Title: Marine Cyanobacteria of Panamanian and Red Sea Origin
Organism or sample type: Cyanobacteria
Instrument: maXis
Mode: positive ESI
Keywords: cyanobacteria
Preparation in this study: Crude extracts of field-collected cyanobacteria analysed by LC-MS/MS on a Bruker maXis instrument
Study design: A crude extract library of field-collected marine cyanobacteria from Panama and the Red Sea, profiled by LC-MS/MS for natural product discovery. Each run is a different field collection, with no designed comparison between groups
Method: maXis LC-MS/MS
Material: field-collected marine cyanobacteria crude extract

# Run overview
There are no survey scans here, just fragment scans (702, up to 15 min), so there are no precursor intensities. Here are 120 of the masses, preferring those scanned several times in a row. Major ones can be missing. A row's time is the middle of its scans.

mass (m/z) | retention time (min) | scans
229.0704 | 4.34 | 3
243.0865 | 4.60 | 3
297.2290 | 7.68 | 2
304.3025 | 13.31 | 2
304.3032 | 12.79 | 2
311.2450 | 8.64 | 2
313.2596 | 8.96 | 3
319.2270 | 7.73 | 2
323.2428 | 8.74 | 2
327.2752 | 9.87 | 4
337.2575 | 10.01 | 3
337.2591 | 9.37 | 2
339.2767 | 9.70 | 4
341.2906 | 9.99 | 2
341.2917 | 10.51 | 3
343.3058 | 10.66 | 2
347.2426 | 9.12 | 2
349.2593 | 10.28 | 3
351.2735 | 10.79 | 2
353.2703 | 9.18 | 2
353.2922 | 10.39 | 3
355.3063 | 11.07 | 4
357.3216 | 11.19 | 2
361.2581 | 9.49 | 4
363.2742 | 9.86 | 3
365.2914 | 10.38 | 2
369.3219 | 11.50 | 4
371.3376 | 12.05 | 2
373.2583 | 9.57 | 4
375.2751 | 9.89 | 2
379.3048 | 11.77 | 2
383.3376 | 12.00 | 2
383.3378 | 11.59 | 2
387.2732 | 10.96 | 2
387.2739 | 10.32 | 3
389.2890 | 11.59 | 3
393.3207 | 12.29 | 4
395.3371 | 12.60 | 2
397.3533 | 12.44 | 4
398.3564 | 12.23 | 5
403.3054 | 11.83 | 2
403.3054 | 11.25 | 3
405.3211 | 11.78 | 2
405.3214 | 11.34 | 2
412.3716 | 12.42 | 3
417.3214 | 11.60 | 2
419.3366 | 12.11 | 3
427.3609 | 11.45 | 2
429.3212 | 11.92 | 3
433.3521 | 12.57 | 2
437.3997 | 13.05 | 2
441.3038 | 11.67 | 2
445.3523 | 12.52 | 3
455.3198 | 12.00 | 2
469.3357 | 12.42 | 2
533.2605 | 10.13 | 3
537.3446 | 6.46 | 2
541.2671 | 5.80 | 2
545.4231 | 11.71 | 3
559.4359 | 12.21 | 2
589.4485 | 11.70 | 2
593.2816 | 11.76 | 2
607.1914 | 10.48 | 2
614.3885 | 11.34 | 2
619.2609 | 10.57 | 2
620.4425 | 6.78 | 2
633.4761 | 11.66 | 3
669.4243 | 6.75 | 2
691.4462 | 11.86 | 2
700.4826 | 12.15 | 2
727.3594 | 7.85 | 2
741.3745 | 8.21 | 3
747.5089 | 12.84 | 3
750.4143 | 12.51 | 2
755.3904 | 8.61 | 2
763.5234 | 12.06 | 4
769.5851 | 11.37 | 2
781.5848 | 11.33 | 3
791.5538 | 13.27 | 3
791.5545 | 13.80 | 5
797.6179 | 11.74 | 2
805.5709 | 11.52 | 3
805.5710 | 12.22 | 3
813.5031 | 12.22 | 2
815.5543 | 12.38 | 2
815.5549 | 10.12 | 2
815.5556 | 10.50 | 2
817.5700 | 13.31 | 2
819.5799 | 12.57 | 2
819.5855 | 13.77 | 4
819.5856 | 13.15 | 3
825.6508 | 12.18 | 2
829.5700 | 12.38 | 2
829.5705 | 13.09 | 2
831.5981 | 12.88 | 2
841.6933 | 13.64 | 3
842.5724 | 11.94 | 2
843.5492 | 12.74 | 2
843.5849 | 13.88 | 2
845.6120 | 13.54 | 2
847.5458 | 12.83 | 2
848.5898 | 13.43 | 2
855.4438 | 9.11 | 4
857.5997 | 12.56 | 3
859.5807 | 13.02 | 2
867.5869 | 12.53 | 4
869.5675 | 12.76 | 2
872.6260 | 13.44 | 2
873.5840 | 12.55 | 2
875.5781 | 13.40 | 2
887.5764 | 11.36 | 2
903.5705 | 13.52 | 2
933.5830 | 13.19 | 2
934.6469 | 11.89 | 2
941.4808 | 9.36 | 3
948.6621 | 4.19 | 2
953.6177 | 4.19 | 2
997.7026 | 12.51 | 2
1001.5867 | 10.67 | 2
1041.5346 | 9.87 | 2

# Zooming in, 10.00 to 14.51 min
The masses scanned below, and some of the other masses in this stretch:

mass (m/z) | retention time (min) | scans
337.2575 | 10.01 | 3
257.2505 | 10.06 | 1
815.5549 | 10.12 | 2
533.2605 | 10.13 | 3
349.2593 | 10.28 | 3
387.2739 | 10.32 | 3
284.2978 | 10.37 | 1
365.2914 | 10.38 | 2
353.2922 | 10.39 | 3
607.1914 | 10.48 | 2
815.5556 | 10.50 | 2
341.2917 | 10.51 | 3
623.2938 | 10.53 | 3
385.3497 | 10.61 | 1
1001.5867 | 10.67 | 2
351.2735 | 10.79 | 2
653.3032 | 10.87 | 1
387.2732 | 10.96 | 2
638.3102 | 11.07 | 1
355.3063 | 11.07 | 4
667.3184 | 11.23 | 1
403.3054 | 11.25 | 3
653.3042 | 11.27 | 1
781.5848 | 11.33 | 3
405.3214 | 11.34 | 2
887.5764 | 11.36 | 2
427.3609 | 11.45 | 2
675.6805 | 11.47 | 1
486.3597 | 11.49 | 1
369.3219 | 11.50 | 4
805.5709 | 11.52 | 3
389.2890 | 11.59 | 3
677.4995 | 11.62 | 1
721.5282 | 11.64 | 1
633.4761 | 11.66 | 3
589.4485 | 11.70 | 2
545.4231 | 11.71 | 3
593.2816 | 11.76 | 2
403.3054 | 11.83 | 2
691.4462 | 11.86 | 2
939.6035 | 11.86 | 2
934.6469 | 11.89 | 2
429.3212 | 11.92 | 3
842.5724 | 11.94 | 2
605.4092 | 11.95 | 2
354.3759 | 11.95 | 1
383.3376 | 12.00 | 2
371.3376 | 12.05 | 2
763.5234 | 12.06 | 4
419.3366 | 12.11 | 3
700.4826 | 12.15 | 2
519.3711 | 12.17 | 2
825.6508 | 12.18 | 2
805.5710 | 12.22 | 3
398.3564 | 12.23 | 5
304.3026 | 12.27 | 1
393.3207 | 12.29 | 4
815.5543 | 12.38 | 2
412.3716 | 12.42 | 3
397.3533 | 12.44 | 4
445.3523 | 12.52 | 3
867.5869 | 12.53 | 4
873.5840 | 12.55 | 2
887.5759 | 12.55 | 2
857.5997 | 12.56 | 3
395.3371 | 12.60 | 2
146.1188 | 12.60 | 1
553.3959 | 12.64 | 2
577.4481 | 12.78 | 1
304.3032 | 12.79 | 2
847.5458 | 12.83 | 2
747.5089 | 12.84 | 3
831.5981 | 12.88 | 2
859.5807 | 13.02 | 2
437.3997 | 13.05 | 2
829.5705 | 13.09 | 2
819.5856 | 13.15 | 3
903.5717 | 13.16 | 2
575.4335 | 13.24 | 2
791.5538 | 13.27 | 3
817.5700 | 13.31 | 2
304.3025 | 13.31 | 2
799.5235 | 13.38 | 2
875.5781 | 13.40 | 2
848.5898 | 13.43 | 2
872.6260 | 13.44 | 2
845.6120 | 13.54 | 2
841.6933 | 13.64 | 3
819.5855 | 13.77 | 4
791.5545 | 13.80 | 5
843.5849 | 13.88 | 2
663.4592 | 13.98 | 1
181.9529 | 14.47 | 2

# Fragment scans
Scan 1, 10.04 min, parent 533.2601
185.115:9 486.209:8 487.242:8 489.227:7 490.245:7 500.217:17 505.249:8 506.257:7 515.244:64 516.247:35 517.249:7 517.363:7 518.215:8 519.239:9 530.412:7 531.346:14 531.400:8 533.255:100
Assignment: Tentative composition C33H33N4O3+. A better scan would help confirm this. (p = 0.55)

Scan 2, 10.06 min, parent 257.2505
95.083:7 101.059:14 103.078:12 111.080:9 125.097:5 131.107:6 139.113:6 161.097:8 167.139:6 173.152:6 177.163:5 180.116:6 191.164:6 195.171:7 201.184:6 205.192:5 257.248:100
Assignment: Likely formula C16H32O2 ([M+H]+, ion C16H33O2+). A better scan would help confirm this. (p = 0.71).
Candidates for C16H32O2 [M+H]+, with the chance of each:
Hexyl decanoate, CCCCCCCCCC(=O)OCCCCCC (23%)
Octyl octanoate, CCCCCCCCOC(=O)CCCCCCC (9%)
4-Methylpentyl 8-methylnonanoate, CC(C)CCCCCCC(=O)OCCCC(C)C (5%)
decyl hexanoate, CCCCCCCCCCOC(=O)CCCCC (4%)
something else (59%)

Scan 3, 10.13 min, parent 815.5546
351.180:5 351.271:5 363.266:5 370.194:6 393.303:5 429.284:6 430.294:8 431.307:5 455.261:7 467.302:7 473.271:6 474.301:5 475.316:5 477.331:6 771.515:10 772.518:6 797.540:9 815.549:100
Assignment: Losses from the precursor: H2O to 797.540. Tentative composition C46H81NaO8P+. This ion alone may not settle the call. (p = 0.88)

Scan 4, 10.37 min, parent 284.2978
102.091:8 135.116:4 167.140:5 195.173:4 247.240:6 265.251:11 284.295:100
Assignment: Tentative composition C18H38NO+. A better scan would help confirm this.

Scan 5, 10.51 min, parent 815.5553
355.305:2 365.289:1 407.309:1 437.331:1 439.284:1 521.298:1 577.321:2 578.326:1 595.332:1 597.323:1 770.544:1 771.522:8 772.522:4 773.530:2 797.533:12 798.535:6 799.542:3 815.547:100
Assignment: Tentative composition C46H81NaO8P+. This ion alone may not settle the call.

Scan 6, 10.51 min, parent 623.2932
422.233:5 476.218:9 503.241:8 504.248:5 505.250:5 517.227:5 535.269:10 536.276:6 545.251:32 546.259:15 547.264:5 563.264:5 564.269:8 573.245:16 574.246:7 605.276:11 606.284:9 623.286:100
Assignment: Likely formula C36H38N4O6 ([M+H]+, ion C36H39N4O6+). A better scan would help confirm this. (p = 0.71)

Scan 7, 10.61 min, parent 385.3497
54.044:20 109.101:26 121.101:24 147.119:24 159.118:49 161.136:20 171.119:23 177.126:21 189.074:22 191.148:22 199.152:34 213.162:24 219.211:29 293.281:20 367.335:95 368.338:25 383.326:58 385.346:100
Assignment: Tentative composition C27H45O+.

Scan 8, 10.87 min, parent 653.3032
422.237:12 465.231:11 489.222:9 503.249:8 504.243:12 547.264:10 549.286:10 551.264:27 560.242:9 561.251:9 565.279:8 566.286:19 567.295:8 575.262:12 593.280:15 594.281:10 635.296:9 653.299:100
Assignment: Losses from the precursor: H2O to 635.296, C2H4O2 to 593.280. Tentative composition C37H41N4O7+. A better scan would help confirm this. (p = 0.61)

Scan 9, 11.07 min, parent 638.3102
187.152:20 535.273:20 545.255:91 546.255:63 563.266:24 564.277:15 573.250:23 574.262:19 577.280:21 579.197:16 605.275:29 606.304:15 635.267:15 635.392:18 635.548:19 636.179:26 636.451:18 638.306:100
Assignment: Likely formula C37H40N4O6 ([M+H]+, ion C37H41N4O6+). (p = 0.82) Class: Tetrapyrroles and derivatives. The selected precursor is its M+1 isotope peak.

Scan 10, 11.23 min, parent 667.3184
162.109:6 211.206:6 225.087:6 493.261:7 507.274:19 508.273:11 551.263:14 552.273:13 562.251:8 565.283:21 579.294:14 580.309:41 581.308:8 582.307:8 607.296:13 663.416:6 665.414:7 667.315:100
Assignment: Losses from the precursor: C2H4O2 to 607.296. Likely formula C38H42N4O7 ([M+H]+, ion C38H43N4O7+). A better scan would help confirm this. (p = 0.76).
Candidates for C38H42N4O7 [M+H]+, with the chance of each:
C=Cc1c(C)c2cc3nc(c4c5nc(cc6[nH]c(cc1[nH]2)c(C)c6CC)C(C)=C5C(=O)OC4(O)C(=O)OCC)C(CCC(=O)OCC)C3C (32%)
COC(=O)CCC1=C(C)C2=NC1=CC1=NC(=Cc3[nH]c(c(=C(C)O)c3C)=CC3=NC(=C2)C(CCC(=O)OC)=C3C)C(C)=C1CCC(=O)OC (4%)
CCOC(=O)CC(O)=c1c(C)c2[nH]c1=CC1=NC(=CC3=NC(=CC4=NC(=C2)C(C)=C4CCC(=O)OC)C(CCC(=O)OC)=C3C)C(C)=C1C (3%)
something else (61%)

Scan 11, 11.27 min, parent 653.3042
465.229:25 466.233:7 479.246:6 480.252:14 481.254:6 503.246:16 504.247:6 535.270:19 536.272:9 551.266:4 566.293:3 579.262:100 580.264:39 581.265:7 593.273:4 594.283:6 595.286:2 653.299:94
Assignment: Likely formula C37H40N4O7 ([M+H]+, ion C37H41N4O7+). (p = 0.77).
Candidates for C37H40N4O7 [M+H]+, with the chance of each:
C=Cc1c2[nH]c(c1C)C=C1N=C(C(=C(O)C(=O)OC)C3=NC(=CC4=NC(=C2)C(C)=C4CC)C(C)=C3C(=O)OC)C(CCC(=O)OC)C1C (13%)
something else (87%)

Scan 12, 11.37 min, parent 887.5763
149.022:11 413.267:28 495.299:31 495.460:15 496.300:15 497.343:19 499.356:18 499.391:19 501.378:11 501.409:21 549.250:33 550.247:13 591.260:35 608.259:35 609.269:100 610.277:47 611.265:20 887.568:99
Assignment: Tentative composition C55H75N4O6+. (p = 0.56).
Candidates for C55H74N4O6 [M+H]+, with the chance of each:
Bacteriochlorophyll B, CC=C1c2cc3[nH]c4c(c3C)C(=O)C(C(=O)OC)c4c3nc(cc4[nH]c(cc(n2)C1C)c(C(C)=O)c4C)C(C)C3CCC(=O)OCC=C(C)CCCC(C)CCCC(C)CCCC(C)C (24%)
C=Cc1c2[nH]c(c1C)C=C1NC(=C3c4[nH]c(c(C)c4C(=O)C3C(=O)OC)C=c3[nH]c(c(C=O)c3CC)=C2)C(CCC(=O)OCC=C(C)CCCC(C)CCCC(C)CCCC(C)C)C1C (5%)
something else (71%)

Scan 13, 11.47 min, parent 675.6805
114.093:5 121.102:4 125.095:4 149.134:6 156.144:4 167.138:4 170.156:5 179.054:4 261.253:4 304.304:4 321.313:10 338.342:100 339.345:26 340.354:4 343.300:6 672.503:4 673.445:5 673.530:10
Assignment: Ion formula C44H87N2O2+; adduct and structure open. A better scan would help confirm this. (p = 0.91)

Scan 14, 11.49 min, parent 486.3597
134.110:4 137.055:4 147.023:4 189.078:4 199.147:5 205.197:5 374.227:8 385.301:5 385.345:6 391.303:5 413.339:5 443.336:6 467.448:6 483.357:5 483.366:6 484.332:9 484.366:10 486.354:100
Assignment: Tentative composition C28H49NNaO4+. This ion alone may not settle the call.

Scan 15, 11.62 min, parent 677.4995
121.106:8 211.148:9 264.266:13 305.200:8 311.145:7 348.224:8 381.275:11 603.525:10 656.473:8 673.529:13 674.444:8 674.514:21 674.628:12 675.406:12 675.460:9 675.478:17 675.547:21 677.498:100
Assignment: Ion formula C38H70NaO8+; adduct and structure open. This ion alone may not settle the call.

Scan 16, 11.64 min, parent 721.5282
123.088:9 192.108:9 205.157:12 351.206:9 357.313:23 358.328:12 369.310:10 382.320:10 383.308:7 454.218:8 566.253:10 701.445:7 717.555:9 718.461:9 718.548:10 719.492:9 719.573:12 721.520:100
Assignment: Tentative composition C40H74NaO9+. This ion alone may not settle the call.

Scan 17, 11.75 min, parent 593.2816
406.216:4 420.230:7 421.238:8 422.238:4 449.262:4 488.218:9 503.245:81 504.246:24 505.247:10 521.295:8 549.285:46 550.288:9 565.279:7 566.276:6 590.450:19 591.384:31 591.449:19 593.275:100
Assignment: Tentative composition C35H37N4O5+. (p = 0.59).
Candidates for C35H36N4O5 [M+H]+, with the chance of each:
C=Cc1c(C)c2cc3nc(c4c5[nH]c(cc6nc(cc1[nH]2)C(C)=C6CC)c(C)c5C(=O)OC4=O)C(CCC(=O)OCC)C3C (in silico) (10%)
something else (90%)

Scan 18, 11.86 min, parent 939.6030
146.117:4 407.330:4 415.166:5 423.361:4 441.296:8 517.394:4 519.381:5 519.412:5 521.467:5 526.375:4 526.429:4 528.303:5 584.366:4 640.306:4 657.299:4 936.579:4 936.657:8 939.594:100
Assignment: Likely formula C56H84O10 ([M+Na]+, ion C56H84NaO10+). A better scan would help confirm this. (p = 0.73).
Candidates for C56H84O10 [M+Na]+, with the chance of each:
CC(C)(C)c1cc(CCC(=O)OCC(CO)(COC(=O)CCc2cc(C(C)(C)C)c(O)c(C(C)(C)C)c2)COC(=O)CCc2cc(C(C)(C)C)c(O)c(C(C)(C)C)c2)cc(C(C)(C)C)c1O (31%)
COCC(COC(=O)CCc1cc(C(C)C)c(O)c(C(C)(C)C)c1)(COC(=O)CCc1cc(C(C)(C)C)c(O)c(C(C)(C)C)c1)COC(=O)CCc1cc(C(C)(C)C)c(O)c(C(C)(C)C)c1 (5%)
something else (64%)

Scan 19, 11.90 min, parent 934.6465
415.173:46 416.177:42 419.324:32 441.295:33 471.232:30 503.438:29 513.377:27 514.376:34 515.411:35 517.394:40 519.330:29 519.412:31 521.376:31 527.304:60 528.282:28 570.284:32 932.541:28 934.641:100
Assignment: Appears at about the same time as scan 18, and the two masses fit one molecule, C56H84O10, as [M+Na]+ there and [M+NH4]+ here. That would make the ion C56H88NO10+.

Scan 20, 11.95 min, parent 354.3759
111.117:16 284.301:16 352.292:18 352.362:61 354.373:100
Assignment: Ion formula C23H48NO+; adduct and structure open. A better scan would help confirm this.

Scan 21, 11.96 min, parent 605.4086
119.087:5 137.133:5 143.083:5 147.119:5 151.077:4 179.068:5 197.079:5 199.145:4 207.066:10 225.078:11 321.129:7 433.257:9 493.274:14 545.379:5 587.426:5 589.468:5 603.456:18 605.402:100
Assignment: Tentative composition C33H58NaO8+. A better scan would help confirm this. (p = 0.61)

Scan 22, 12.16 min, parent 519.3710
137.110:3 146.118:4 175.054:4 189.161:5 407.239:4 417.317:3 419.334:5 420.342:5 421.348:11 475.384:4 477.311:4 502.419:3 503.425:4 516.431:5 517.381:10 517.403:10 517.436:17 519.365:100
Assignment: Losses from the precursor: CO2 to 475.384. Tentative composition C29H52NaO6+. A better scan would help confirm this.

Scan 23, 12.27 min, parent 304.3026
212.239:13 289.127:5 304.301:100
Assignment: [M]+ of C21H38N; a weak lead is Benzododecinium, CCCCCCCCCCCC[N+](C)(C)Cc1ccccc1 or something close to it. A better scan would help confirm this. (p = 0.68)

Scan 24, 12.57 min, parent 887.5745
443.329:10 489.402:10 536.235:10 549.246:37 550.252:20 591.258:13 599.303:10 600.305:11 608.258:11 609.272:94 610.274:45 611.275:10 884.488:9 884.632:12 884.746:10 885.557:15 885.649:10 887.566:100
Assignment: Tentative composition C55H75N4O6+. (p = 0.56).
Candidates for C55H74N4O6 [M+H]+, with the chance of each:
Bacteriochlorophyll B, CC=C1c2cc3[nH]c4c(c3C)C(=O)C(C(=O)OC)c4c3nc(cc4[nH]c(cc(n2)C1C)c(C(C)=O)c4C)C(C)C3CCC(=O)OCC=C(C)CCCC(C)CCCC(C)CCCC(C)C (22%)
C=Cc1c2[nH]c(c1C)C=C1NC(=C3c4[nH]c(c(C)c4C(=O)C3C(=O)OC)C=c3[nH]c(c(C=O)c3CC)=C2)C(CCC(=O)OCC=C(C)CCCC(C)CCCC(C)CCCC(C)C)C1C (4%)
something else (74%)

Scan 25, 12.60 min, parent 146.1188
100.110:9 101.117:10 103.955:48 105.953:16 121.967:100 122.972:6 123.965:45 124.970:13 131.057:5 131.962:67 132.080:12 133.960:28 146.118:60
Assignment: Reads as inorganic or metal-containing ion. (p = 0.80)

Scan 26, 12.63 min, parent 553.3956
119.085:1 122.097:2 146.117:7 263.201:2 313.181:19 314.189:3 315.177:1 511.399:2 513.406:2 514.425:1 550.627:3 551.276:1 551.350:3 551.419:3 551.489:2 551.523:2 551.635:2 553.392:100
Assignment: Tentative composition C30H58NaO5S+. A better scan would help confirm this.

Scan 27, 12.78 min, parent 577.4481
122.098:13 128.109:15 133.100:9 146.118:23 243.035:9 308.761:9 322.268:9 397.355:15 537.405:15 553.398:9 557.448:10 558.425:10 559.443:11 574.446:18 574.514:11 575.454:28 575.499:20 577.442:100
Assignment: Tentative composition C35H61O6+. A better scan would help confirm this.

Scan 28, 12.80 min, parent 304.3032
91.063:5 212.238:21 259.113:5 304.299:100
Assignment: [M]+ of C21H38N; probably Benzododecinium, CCCCCCCCCCCC[N+](C)(C)Cc1ccccc1 or a near isomer. A better scan would help confirm this. (p = 0.74).
Candidates, with the chance of each:
Benzododecinium, CCCCCCCCCCCC[N+](C)(C)Cc1ccccc1 as [M]+ (35%)
N-benzyltetradecan-1-amine, CCCCCCCCCCCCCCNCc1ccccc1 as [M+H]+ (4%)
N-benzyl-N-heptylheptan-1-amine, CCCCCCCN(CCCCCCC)Cc1ccccc1 as [M+H]+ (3%)
something else (58%)

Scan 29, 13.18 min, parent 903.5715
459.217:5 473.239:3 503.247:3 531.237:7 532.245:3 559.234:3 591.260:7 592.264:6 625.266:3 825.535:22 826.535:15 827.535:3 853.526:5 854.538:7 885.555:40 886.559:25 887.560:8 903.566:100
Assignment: Losses from the precursor: H2O to 885.555. [M+H]+ of C55H74N4O7; a weak lead is C=Cc1c(C)c2cc3nc(c4c5nc(cc6[nH]c(cc1[nH]2)c(C)c6CC)C(C)=C5C(=O)OC4(O)C(=O)OC)C(CCC(=O)OCC=C(C)CCCC(C)CCCC(C)CCCC(C)C)C3C or something close to it. A better scan would help confirm this. (p = 0.52)

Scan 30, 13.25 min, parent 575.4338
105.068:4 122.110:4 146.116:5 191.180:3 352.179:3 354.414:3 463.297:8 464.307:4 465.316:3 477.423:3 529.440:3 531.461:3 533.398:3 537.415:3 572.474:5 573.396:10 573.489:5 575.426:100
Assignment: Tentative composition C33H60NaO6+. A better scan would help confirm this.

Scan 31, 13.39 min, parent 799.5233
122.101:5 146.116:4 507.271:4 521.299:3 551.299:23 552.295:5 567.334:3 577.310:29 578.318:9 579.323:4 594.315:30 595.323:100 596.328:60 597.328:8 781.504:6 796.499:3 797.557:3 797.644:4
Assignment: Tentative composition C51H67N4O4+. (p = 0.66). Class: Tetrapyrroles and derivatives.
Candidates for C51H66N4O4 [M+H]+, with the chance of each:
CCCC1=C(C)C2=NC1=CC1=C(CC)C3=C(O)CC(=C4NC(=C(C)C5=NC(=C2)C(C(C)O)=C5C)C(C)C4CCC(=O)OCC=C(C)CCC=C(C)CCC=C(C)C)C3=N1 (33%)
CCC1=C2C=C3N=C(C=C4N=C(C=C5NC(=C6CC(O)=C1C6=N2)C(CCC(=O)OCC=C(C)CCC=C(C)CCC=C(C)C)C5C)C(C)=C4C(C)O)C(C)=C3CC(C)C (17%)
CC(C)=CCCC(C)=CCCC(C)=CCOC(=O)CCC1C2=C3CC(O)=C4C3=NC(=C4C)C=C3N=C(C=C4N=C(C(C)=C4C(C)O)C(C)=C(N2)C1C)C(C)=C3CC(C)C (10%)
something else (40%)

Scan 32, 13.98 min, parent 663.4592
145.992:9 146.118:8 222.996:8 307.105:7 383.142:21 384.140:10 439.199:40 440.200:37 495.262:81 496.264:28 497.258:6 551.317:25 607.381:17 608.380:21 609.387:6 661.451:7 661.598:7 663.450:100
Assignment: Likely Tris(2,4-di-tert-butylphenyl)phosphate, CC(C)(C)c1ccc(OP(=O)(Oc2ccc(C(C)(C)C)cc2C(C)(C)C)Oc2ccc(C(C)(C)C)cc2C(C)(C)C)c(C(C)(C)C)c1 (C42H63O4P, [M+H]+). A better scan would help confirm this. (p = 0.71).
Candidates for C42H63O4P [M+H]+, with the chance of each:
Tris(2,4-di-tert-butylphenyl)phosphate, CC(C)(C)c1ccc(OP(=O)(Oc2ccc(C(C)(C)C)cc2C(C)(C)C)Oc2ccc(C(C)(C)C)cc2C(C)(C)C)c(C(C)(C)C)c1 (71%)
something else (29%)

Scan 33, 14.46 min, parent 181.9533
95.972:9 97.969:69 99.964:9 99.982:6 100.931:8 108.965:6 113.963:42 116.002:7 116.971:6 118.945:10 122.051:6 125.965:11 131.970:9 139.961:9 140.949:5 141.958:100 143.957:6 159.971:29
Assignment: Reads as inorganic or metal-containing ion. (p = 0.80)

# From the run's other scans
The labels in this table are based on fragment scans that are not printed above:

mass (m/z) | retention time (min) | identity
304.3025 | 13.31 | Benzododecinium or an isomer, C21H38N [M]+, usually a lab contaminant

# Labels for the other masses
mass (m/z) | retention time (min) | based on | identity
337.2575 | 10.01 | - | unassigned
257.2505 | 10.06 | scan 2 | probably C16H32O2 [M+H]+
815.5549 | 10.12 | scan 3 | tentatively C46H81NaO8P+
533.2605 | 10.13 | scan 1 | tentatively C33H33N4O3+
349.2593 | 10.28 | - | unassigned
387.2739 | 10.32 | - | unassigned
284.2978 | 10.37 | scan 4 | tentatively C18H38NO+
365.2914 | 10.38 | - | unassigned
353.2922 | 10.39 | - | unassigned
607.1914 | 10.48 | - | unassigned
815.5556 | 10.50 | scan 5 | tentatively C46H81NaO8P+
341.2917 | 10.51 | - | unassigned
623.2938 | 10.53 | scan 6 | probably C36H38N4O6 [M+H]+
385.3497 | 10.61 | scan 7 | tentatively C27H45O+
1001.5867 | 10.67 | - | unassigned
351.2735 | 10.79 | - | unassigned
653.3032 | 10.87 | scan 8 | tentatively C37H41N4O7+
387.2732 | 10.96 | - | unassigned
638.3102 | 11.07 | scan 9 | perhaps an isotope peak of C37H41N4O6+
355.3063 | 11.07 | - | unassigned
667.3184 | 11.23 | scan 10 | probably C38H42N4O7 [M+H]+
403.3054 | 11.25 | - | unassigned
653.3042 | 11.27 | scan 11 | probably C37H40N4O7 [M+H]+
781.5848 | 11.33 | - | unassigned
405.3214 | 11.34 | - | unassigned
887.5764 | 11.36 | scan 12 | tentatively C55H75N4O6+
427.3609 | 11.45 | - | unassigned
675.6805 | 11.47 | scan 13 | probably C44H87N2O2+
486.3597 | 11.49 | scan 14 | tentatively C28H49NNaO4+
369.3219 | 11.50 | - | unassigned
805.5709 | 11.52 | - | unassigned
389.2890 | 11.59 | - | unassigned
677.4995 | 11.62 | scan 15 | probably C38H70NaO8+, in a PEG-type series, so probably a contaminant
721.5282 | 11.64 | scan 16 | tentatively C40H74NaO9+, in a PEG-type series, so probably a contaminant
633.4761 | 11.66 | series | probably an ethoxylated polymer, one of a series 44.026 Da apart in neutral mass
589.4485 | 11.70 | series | probably an ethoxylated polymer, one of a series 44.026 Da apart in neutral mass
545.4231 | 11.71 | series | probably an ethoxylated polymer, one of a series 44.026 Da apart in neutral mass
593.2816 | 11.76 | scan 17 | tentatively C35H37N4O5+
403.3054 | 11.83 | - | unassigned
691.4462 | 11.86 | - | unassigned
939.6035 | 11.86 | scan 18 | probably C56H84O10 [M+Na]+
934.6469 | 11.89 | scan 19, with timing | probably [M+NH4]+ of the molecule that gives 939.6035 (C56H84O10)
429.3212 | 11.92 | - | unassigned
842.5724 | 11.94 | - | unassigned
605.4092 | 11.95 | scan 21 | tentatively C33H58NaO8+
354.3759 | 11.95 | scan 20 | probably C23H48NO+
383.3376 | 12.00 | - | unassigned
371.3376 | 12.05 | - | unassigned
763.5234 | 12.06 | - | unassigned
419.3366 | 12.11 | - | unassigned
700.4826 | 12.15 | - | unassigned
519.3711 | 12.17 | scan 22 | tentatively C29H52NaO6+
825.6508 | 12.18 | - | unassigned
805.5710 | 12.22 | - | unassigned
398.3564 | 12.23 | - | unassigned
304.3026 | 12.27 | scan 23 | tentatively Benzododecinium or an isomer, C21H38N [M]+, usually a lab contaminant
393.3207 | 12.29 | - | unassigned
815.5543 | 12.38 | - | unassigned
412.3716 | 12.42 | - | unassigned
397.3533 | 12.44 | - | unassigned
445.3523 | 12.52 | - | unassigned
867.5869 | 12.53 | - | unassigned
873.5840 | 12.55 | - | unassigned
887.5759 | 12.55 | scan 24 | tentatively C55H75N4O6+
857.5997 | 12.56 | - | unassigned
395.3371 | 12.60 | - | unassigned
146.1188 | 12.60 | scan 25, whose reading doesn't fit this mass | unassigned
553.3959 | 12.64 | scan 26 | tentatively C30H58NaO5S+
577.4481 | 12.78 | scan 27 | tentatively C35H61O6+
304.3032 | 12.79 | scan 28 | likely Benzododecinium or an isomer, C21H38N [M]+, usually a lab contaminant
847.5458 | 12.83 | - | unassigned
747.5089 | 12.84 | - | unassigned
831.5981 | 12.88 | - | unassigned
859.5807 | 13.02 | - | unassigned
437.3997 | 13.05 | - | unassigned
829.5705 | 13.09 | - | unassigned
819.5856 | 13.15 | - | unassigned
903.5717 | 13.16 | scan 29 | tentatively C=Cc1c(C)c2cc3nc(c4c5nc(cc6[nH]c(cc1[nH]2)c(C)c6CC)C(C)=C5C(=O)OC4(O)C(=O)OC)C(CCC(=O)OCC=C(C)CCCC(C)CCCC(C)CCCC(C)C)C3C or an isomer, C55H74N4O7 [M+H]+
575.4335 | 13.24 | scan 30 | tentatively C33H60NaO6+
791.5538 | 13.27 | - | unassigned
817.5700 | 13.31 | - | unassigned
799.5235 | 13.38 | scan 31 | tentatively C51H67N4O4+
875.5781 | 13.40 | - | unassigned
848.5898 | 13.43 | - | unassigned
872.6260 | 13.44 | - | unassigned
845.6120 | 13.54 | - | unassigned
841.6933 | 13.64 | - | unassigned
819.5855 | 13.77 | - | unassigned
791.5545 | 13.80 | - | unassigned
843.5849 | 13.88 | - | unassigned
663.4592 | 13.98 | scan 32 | likely Tris(2,4-di-tert-butylphenyl)phosphate, C42H63O4P [M+H]+, usually a lab contaminant
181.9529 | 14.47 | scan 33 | probably an inorganic or metal-containing ion

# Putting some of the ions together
- At 11.86 min, 2 masses probably come from one molecule, C56H84O10: 939.6035 [M+Na]+ and 934.6469 [M+NH4]+.